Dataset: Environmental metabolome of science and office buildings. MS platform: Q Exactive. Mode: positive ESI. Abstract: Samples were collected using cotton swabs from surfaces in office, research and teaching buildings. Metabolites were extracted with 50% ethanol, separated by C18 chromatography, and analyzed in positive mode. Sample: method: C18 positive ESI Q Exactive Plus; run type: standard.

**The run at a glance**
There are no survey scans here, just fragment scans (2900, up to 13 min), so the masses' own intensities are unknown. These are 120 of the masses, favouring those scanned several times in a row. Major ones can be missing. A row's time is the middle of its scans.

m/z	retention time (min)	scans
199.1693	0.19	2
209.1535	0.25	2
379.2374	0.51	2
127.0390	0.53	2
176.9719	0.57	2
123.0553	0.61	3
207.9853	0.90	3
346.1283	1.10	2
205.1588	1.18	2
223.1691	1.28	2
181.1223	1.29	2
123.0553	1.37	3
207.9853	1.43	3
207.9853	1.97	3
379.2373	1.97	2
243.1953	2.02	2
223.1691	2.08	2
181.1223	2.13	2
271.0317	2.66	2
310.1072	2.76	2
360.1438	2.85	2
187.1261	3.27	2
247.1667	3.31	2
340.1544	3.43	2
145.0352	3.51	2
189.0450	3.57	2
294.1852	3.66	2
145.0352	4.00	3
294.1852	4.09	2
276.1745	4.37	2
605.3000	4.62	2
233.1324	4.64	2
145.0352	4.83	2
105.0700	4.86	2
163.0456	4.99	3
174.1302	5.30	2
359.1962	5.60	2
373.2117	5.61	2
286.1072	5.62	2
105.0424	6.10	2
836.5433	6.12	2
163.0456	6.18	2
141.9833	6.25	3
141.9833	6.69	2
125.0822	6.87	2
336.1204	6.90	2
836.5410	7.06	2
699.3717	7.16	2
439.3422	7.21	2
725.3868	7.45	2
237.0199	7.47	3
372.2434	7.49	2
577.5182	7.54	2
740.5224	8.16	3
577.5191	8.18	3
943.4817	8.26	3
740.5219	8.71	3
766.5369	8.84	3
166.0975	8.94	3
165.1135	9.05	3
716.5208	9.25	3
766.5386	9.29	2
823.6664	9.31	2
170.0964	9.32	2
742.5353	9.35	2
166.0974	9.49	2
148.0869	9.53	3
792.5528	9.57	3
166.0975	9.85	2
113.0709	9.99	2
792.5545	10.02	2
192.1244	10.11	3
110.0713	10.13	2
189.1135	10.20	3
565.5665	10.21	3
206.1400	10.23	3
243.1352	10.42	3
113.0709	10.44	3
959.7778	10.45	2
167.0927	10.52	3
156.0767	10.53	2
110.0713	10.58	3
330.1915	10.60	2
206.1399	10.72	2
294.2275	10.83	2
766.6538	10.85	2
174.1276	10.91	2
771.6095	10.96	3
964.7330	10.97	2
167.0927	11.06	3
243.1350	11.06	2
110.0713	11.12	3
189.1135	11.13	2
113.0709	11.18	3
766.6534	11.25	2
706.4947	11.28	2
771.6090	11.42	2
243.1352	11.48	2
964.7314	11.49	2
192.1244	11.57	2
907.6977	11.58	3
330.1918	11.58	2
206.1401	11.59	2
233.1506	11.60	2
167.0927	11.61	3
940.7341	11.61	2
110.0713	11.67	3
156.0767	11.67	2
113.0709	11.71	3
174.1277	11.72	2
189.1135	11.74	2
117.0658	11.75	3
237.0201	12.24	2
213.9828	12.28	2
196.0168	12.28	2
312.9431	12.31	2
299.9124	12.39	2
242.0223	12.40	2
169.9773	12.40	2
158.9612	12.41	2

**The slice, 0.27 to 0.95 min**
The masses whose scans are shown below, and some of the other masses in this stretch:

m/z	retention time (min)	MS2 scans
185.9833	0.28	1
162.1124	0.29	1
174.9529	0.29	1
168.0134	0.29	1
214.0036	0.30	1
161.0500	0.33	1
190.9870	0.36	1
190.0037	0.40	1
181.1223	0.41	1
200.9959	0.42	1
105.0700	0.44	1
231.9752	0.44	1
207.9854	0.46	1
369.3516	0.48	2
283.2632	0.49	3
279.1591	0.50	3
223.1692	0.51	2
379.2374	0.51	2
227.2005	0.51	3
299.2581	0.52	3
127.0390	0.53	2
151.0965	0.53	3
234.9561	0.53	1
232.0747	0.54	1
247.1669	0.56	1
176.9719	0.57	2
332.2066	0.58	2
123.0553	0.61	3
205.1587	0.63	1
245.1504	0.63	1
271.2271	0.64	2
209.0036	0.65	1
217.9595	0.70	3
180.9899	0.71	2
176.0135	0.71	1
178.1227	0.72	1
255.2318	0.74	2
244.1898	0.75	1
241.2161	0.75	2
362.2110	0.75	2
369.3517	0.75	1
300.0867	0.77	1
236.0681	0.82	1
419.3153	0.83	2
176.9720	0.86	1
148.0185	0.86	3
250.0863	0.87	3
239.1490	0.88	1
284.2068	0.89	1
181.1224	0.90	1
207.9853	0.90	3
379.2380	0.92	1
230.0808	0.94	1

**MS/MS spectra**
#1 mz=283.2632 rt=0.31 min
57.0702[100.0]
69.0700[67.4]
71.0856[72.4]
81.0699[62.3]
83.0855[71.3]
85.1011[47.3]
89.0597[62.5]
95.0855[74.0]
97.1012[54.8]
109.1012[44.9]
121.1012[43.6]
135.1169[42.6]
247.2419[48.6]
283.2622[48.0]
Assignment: Composition C18H35O2+; not identified further. Confidence 1.00.

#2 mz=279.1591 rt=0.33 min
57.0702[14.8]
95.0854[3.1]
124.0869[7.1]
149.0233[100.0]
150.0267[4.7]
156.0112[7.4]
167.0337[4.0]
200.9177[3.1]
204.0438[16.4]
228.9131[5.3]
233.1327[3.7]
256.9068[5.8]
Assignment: C16H23O4+; most likely C16H22O4 as [M+H]+. No structure assigned. Confidence 0.91.

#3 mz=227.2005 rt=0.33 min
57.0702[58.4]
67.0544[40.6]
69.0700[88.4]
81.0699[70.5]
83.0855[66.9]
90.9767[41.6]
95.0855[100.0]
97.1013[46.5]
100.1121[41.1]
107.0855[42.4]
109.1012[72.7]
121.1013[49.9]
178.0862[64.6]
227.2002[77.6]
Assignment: C14H27O2+; most likely C14H26O2 as [M+H]+. No structure assigned. Confidence 0.91.

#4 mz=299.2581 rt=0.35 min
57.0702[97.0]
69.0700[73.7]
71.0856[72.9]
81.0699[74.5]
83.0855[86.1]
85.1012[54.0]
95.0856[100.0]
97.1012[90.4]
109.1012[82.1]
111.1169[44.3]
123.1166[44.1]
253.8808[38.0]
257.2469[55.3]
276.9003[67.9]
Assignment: Composition C18H35O3+; not identified further. Confidence 1.00.

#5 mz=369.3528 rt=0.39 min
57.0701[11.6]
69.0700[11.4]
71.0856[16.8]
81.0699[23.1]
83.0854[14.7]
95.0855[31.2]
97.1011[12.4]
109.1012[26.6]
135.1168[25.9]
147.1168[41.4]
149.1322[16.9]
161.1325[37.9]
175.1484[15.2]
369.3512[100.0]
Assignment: Composition C27H45+; not identified further. Confidence 1.00.

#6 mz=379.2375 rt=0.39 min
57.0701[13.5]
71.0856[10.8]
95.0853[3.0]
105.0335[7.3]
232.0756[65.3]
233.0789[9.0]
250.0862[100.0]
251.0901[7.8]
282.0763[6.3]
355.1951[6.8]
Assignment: Tentatively Octocrylene, CCCCC(CC)COC(=O)C(C#N)=C(c1ccccc1)c1ccccc1 (C24H27NO2, [M+NH4]+). Confidence 0.66.
Ranked candidates for C24H27NO2 [M+NH4]+: 66% Octocrylene, CCCCC(CC)COC(=O)C(C#N)=C(c1ccccc1)c1ccccc1 | 34% something else

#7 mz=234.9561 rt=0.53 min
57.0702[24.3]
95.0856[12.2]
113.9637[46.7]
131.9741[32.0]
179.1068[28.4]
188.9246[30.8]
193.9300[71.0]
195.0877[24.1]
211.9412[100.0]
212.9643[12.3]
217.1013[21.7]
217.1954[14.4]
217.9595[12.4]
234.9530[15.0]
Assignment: Likely inorganic or metal-containing ion. Confidence 0.80.

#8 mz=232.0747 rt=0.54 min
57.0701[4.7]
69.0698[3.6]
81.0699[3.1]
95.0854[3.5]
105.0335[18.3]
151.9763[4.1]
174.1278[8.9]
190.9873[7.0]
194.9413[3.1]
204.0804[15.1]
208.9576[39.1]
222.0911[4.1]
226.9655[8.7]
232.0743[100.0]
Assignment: Precursor loses CO to 204.0804. Small ions: 95.0854 C7H11+, 81.0699 C6H9+, 69.0698 C5H9+, 57.0701 C4H9+.

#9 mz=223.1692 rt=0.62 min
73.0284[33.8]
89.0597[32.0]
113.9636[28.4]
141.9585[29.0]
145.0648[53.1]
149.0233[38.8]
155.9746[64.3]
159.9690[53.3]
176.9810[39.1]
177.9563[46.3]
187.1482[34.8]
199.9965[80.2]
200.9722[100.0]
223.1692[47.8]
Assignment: C14H23O2+; most likely C14H22O2 as [M+H]+. No structure assigned. Some main peaks are unassigned, so the spectrum may be mixed.

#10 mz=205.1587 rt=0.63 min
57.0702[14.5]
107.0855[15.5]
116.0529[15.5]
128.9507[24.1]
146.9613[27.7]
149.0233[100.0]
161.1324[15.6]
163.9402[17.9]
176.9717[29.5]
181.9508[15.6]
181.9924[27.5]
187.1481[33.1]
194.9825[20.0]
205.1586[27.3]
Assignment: Ion formula probably C14H21O+. Some main peaks are unassigned, so the spectrum may be mixed.

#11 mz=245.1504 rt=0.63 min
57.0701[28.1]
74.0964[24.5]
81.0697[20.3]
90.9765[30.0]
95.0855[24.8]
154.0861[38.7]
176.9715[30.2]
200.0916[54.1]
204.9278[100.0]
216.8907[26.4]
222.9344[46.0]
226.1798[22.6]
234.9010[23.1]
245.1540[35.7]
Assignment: Ion formula probably C11H21N2O4+. This scan alone may not settle the call.

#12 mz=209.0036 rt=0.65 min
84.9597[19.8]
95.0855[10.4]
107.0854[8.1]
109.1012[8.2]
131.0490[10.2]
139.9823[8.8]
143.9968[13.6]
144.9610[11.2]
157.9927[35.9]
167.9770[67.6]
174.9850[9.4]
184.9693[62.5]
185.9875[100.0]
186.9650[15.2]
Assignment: Likely inorganic or metal-containing ion. Confidence 0.80.

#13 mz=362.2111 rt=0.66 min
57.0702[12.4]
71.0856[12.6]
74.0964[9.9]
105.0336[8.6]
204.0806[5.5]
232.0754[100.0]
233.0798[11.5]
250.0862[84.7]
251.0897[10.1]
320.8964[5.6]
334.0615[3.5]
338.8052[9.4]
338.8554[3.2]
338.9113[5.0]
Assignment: Formula C24H27NO2, ion [M+H]+. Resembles Octocrylene (CCCCC(CC)COC(=O)C(C#N)=C(c1ccccc1)c1ccccc1) but not peak for peak; possibly an isomer.

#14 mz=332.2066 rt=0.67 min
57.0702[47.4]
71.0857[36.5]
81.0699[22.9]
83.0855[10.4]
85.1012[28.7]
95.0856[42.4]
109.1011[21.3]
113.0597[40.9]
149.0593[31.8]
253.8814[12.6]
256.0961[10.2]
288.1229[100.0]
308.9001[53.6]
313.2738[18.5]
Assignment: Ion formula probably C16H30NO6+. This scan alone may not settle the call. Confidence 0.72.

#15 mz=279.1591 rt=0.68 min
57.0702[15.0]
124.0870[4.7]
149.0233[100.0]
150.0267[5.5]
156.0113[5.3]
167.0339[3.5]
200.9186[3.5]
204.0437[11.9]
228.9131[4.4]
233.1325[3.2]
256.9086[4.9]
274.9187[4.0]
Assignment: C16H23O4+; most likely C16H22O4 as [M+H]+. No structure assigned. Confidence 0.94. Likely class: Benzene and substituted derivatives.

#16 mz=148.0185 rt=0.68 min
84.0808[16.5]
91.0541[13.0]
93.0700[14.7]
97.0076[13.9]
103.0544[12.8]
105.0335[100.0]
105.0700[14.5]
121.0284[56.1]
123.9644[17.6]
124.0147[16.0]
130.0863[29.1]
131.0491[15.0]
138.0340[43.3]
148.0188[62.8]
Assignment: Not annotated.

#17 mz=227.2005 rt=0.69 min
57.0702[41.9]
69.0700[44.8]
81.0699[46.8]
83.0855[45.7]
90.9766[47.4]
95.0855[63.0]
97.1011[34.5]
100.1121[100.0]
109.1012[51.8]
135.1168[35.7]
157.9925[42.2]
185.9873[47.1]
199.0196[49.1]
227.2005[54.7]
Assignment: Composition C14H27O2+; not identified further. Confidence 0.99.

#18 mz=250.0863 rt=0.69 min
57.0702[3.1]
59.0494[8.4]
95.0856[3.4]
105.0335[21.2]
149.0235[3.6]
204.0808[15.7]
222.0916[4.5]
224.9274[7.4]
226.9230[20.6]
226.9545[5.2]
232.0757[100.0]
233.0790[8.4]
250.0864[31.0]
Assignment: Composition C16H12NO2+; not identified further. Confidence 1.00.

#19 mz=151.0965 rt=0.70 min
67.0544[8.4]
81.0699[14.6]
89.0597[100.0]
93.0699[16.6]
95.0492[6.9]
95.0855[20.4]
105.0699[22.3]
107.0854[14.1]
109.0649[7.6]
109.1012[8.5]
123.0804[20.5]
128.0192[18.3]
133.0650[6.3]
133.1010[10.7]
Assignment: Likely Triethylene glycol, OCCOCCOCCO (C6H14O4, [M+H]+).

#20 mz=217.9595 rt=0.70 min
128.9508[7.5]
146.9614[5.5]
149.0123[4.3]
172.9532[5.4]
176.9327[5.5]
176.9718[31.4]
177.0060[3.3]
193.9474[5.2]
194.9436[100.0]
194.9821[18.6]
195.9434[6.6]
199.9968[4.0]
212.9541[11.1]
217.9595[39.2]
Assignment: Likely inorganic or metal-containing ion. Confidence 0.80.

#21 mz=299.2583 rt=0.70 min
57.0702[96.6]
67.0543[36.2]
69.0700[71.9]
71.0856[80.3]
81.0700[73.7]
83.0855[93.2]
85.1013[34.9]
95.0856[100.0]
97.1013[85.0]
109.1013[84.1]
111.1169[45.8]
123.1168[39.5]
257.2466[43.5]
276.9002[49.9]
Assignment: C18H35O3+; most likely C18H34O3 as [M+H]+. No structure assigned. Confidence 0.81.

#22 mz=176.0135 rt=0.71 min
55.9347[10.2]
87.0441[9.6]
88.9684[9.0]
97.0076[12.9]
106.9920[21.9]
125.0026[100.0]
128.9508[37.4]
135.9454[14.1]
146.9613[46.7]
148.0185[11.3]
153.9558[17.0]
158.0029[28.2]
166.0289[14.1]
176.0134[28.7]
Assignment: Precursor loses H2O to 158.0029, CO to 148.0185.

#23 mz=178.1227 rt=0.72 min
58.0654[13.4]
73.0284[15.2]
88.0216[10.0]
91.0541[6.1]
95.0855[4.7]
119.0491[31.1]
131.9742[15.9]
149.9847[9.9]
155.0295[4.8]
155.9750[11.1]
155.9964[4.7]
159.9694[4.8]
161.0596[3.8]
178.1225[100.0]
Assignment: Ion formula probably C11H16NO+.

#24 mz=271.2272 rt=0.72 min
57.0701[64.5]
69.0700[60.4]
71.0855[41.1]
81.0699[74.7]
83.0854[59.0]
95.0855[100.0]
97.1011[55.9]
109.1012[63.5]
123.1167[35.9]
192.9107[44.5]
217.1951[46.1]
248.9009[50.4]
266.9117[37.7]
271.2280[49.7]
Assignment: Composition C16H31O3+; not identified further. Confidence 0.99.
Ranked candidates for C16H30O3 [M+H]+: 24% 9-Oxohexadecanoic acid, CCCCCCCC(=O)CCCCCCCC(=O)O | 5% 10-keto palmitic acid, CCCCCCC(=O)CCCCCCCCC(=O)O | 71% something else

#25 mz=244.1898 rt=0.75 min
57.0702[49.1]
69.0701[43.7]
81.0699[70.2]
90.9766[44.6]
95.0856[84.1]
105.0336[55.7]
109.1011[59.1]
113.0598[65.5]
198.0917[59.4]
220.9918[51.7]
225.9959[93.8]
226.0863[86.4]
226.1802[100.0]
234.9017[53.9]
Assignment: Precursor loses H2O to 226.1802. Small ions: 113.0598 C6H9O2+, 109.1011 C8H13+, 95.0856 C7H11+, 81.0699 C6H9+, 57.0702 C4H9+.

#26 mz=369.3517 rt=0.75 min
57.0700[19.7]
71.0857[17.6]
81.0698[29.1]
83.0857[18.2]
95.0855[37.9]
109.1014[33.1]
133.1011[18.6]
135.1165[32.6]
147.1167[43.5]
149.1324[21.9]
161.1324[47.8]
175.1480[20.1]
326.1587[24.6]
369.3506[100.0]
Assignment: Composition C27H45+; not identified further. Confidence 1.00.

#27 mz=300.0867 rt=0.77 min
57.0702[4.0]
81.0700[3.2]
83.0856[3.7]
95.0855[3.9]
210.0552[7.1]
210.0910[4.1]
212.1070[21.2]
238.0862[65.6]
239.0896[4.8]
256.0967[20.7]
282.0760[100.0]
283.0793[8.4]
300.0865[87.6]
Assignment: C16H14NO5+; most likely C16H13NO5 as [M+H]+. No structure assigned. Confidence 0.90.

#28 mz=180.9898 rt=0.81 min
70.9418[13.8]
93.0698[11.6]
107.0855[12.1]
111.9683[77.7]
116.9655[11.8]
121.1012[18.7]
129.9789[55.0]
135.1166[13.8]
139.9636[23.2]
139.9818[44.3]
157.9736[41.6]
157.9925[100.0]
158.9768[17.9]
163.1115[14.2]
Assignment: Likely inorganic or metal-containing ion. This scan alone may not settle the call. Confidence 0.78.

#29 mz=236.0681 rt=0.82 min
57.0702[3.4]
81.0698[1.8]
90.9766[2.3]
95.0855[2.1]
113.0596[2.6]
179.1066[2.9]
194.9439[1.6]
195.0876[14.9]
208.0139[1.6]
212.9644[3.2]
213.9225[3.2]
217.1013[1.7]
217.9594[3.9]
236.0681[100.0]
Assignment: Small ions: 113.0596 C6H9O2+, 95.0855 C7H11+, 81.0698 C6H9+, 57.0702 C4H9+.

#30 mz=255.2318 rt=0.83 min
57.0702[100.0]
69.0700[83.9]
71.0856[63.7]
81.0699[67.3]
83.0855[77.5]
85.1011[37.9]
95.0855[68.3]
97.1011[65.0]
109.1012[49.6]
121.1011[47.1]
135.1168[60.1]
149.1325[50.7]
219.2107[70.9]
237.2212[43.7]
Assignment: Composition C16H31O2+; not identified further. Confidence 1.00.

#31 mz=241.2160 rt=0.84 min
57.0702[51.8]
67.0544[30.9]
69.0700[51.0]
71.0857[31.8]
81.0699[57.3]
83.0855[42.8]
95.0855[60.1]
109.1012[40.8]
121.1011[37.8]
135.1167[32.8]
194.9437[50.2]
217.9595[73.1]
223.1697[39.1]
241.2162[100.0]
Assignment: Composition C15H29O2+; not identified further. Confidence 0.99.

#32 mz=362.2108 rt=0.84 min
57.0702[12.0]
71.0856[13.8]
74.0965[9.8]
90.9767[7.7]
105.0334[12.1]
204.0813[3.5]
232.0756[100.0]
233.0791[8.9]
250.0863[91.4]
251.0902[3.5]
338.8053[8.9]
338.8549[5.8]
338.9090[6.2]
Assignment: [M+H]+ of C24H27NO2. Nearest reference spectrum Octocrylene, CCCCC(CC)COC(=O)C(C#N)=C(c1ccccc1)c1ccccc1; the fit is partial, so an isomer is as likely.

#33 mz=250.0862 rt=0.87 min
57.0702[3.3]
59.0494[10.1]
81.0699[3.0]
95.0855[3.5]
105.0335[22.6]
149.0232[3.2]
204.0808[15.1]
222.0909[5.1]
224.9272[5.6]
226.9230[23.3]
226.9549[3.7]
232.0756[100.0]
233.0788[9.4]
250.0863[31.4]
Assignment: C16H12NO2+; most likely C16H11NO2 as [M+H]+. No structure assigned. Confidence 0.96.

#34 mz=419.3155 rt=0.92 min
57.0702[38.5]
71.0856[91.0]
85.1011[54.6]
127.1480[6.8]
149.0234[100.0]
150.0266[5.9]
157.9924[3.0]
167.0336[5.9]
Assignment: Composition C26H43O4+; not identified further. Confidence 1.00.

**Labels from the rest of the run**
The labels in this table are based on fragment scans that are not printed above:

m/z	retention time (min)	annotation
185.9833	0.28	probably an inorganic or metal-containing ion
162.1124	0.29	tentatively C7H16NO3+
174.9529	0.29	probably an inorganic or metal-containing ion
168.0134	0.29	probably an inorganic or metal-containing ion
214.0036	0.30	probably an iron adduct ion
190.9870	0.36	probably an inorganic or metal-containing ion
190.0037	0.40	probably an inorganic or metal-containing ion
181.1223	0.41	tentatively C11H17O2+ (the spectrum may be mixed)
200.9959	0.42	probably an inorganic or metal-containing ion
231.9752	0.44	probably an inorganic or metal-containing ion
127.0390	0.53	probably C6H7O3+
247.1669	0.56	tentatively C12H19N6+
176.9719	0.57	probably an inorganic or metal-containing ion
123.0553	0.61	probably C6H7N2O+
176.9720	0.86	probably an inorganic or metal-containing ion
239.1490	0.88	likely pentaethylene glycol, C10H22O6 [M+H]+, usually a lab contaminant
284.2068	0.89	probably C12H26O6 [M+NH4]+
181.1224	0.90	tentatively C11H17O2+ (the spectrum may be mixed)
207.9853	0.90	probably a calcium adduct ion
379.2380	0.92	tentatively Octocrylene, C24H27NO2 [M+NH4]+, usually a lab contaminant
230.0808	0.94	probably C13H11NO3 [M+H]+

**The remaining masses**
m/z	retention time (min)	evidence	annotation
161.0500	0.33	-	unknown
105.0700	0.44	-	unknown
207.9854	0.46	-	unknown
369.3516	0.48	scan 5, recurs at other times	C27H45+ (perhaps background, or a peak's tail)
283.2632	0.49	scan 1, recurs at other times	C18H35O2+ (perhaps background, or a peak's tail)
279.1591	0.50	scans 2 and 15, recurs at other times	probably C16H22O4 [M+H]+ (perhaps background, or a peak's tail)
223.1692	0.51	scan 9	probably C14H22O2 [M+H]+ (the spectrum may be mixed)
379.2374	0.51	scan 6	tentatively Octocrylene, C24H27NO2 [M+NH4]+, usually a lab contaminant
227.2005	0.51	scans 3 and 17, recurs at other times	probably C14H26O2 [M+H]+ (perhaps background, or a peak's tail)
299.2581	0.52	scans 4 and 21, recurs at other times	probably C18H34O3 [M+H]+ (perhaps background, or a peak's tail)
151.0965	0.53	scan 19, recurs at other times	likely Triethylene glycol, C6H14O4 [M+H]+, usually a lab contaminant (perhaps background, or a peak's tail)
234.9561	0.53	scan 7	probably an inorganic or metal-containing ion
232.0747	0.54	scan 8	unknown
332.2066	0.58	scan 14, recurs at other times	tentatively C16H30NO6+ (perhaps background, or a peak's tail)
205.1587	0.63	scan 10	tentatively C14H21O+ (the spectrum may be mixed)
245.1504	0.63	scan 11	tentatively C11H21N2O4+
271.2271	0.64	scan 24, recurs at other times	C16H31O3+ (perhaps background, or a peak's tail)
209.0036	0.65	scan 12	probably an inorganic or metal-containing ion
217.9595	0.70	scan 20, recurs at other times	probably an inorganic or metal-containing ion (perhaps background, or a peak's tail)
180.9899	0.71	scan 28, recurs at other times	probably an inorganic or metal-containing ion (perhaps background, or a peak's tail)
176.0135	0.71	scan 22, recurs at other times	unknown (perhaps background, or a peak's tail)
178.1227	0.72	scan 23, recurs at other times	tentatively C11H16NO+ (perhaps background, or a peak's tail)
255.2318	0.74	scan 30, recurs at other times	C16H31O2+ (perhaps background, or a peak's tail)
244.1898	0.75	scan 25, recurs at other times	unknown (perhaps background, or a peak's tail)
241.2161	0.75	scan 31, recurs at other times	C15H29O2+ (perhaps background, or a peak's tail)
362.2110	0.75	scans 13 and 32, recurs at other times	tentatively Octocrylene or an isomer, C24H27NO2 [M+H]+, usually a lab contaminant (perhaps background, or a peak's tail)
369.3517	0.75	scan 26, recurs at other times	C27H45+ (perhaps background, or a peak's tail)
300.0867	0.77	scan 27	probably C16H13NO5 [M+H]+
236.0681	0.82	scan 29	unknown
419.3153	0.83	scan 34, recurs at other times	C26H43O4+ (perhaps background, or a peak's tail)
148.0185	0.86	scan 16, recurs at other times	unknown (perhaps background, or a peak's tail)
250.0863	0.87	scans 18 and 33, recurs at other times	probably C16H11NO2 [M+H]+ (perhaps background, or a peak's tail)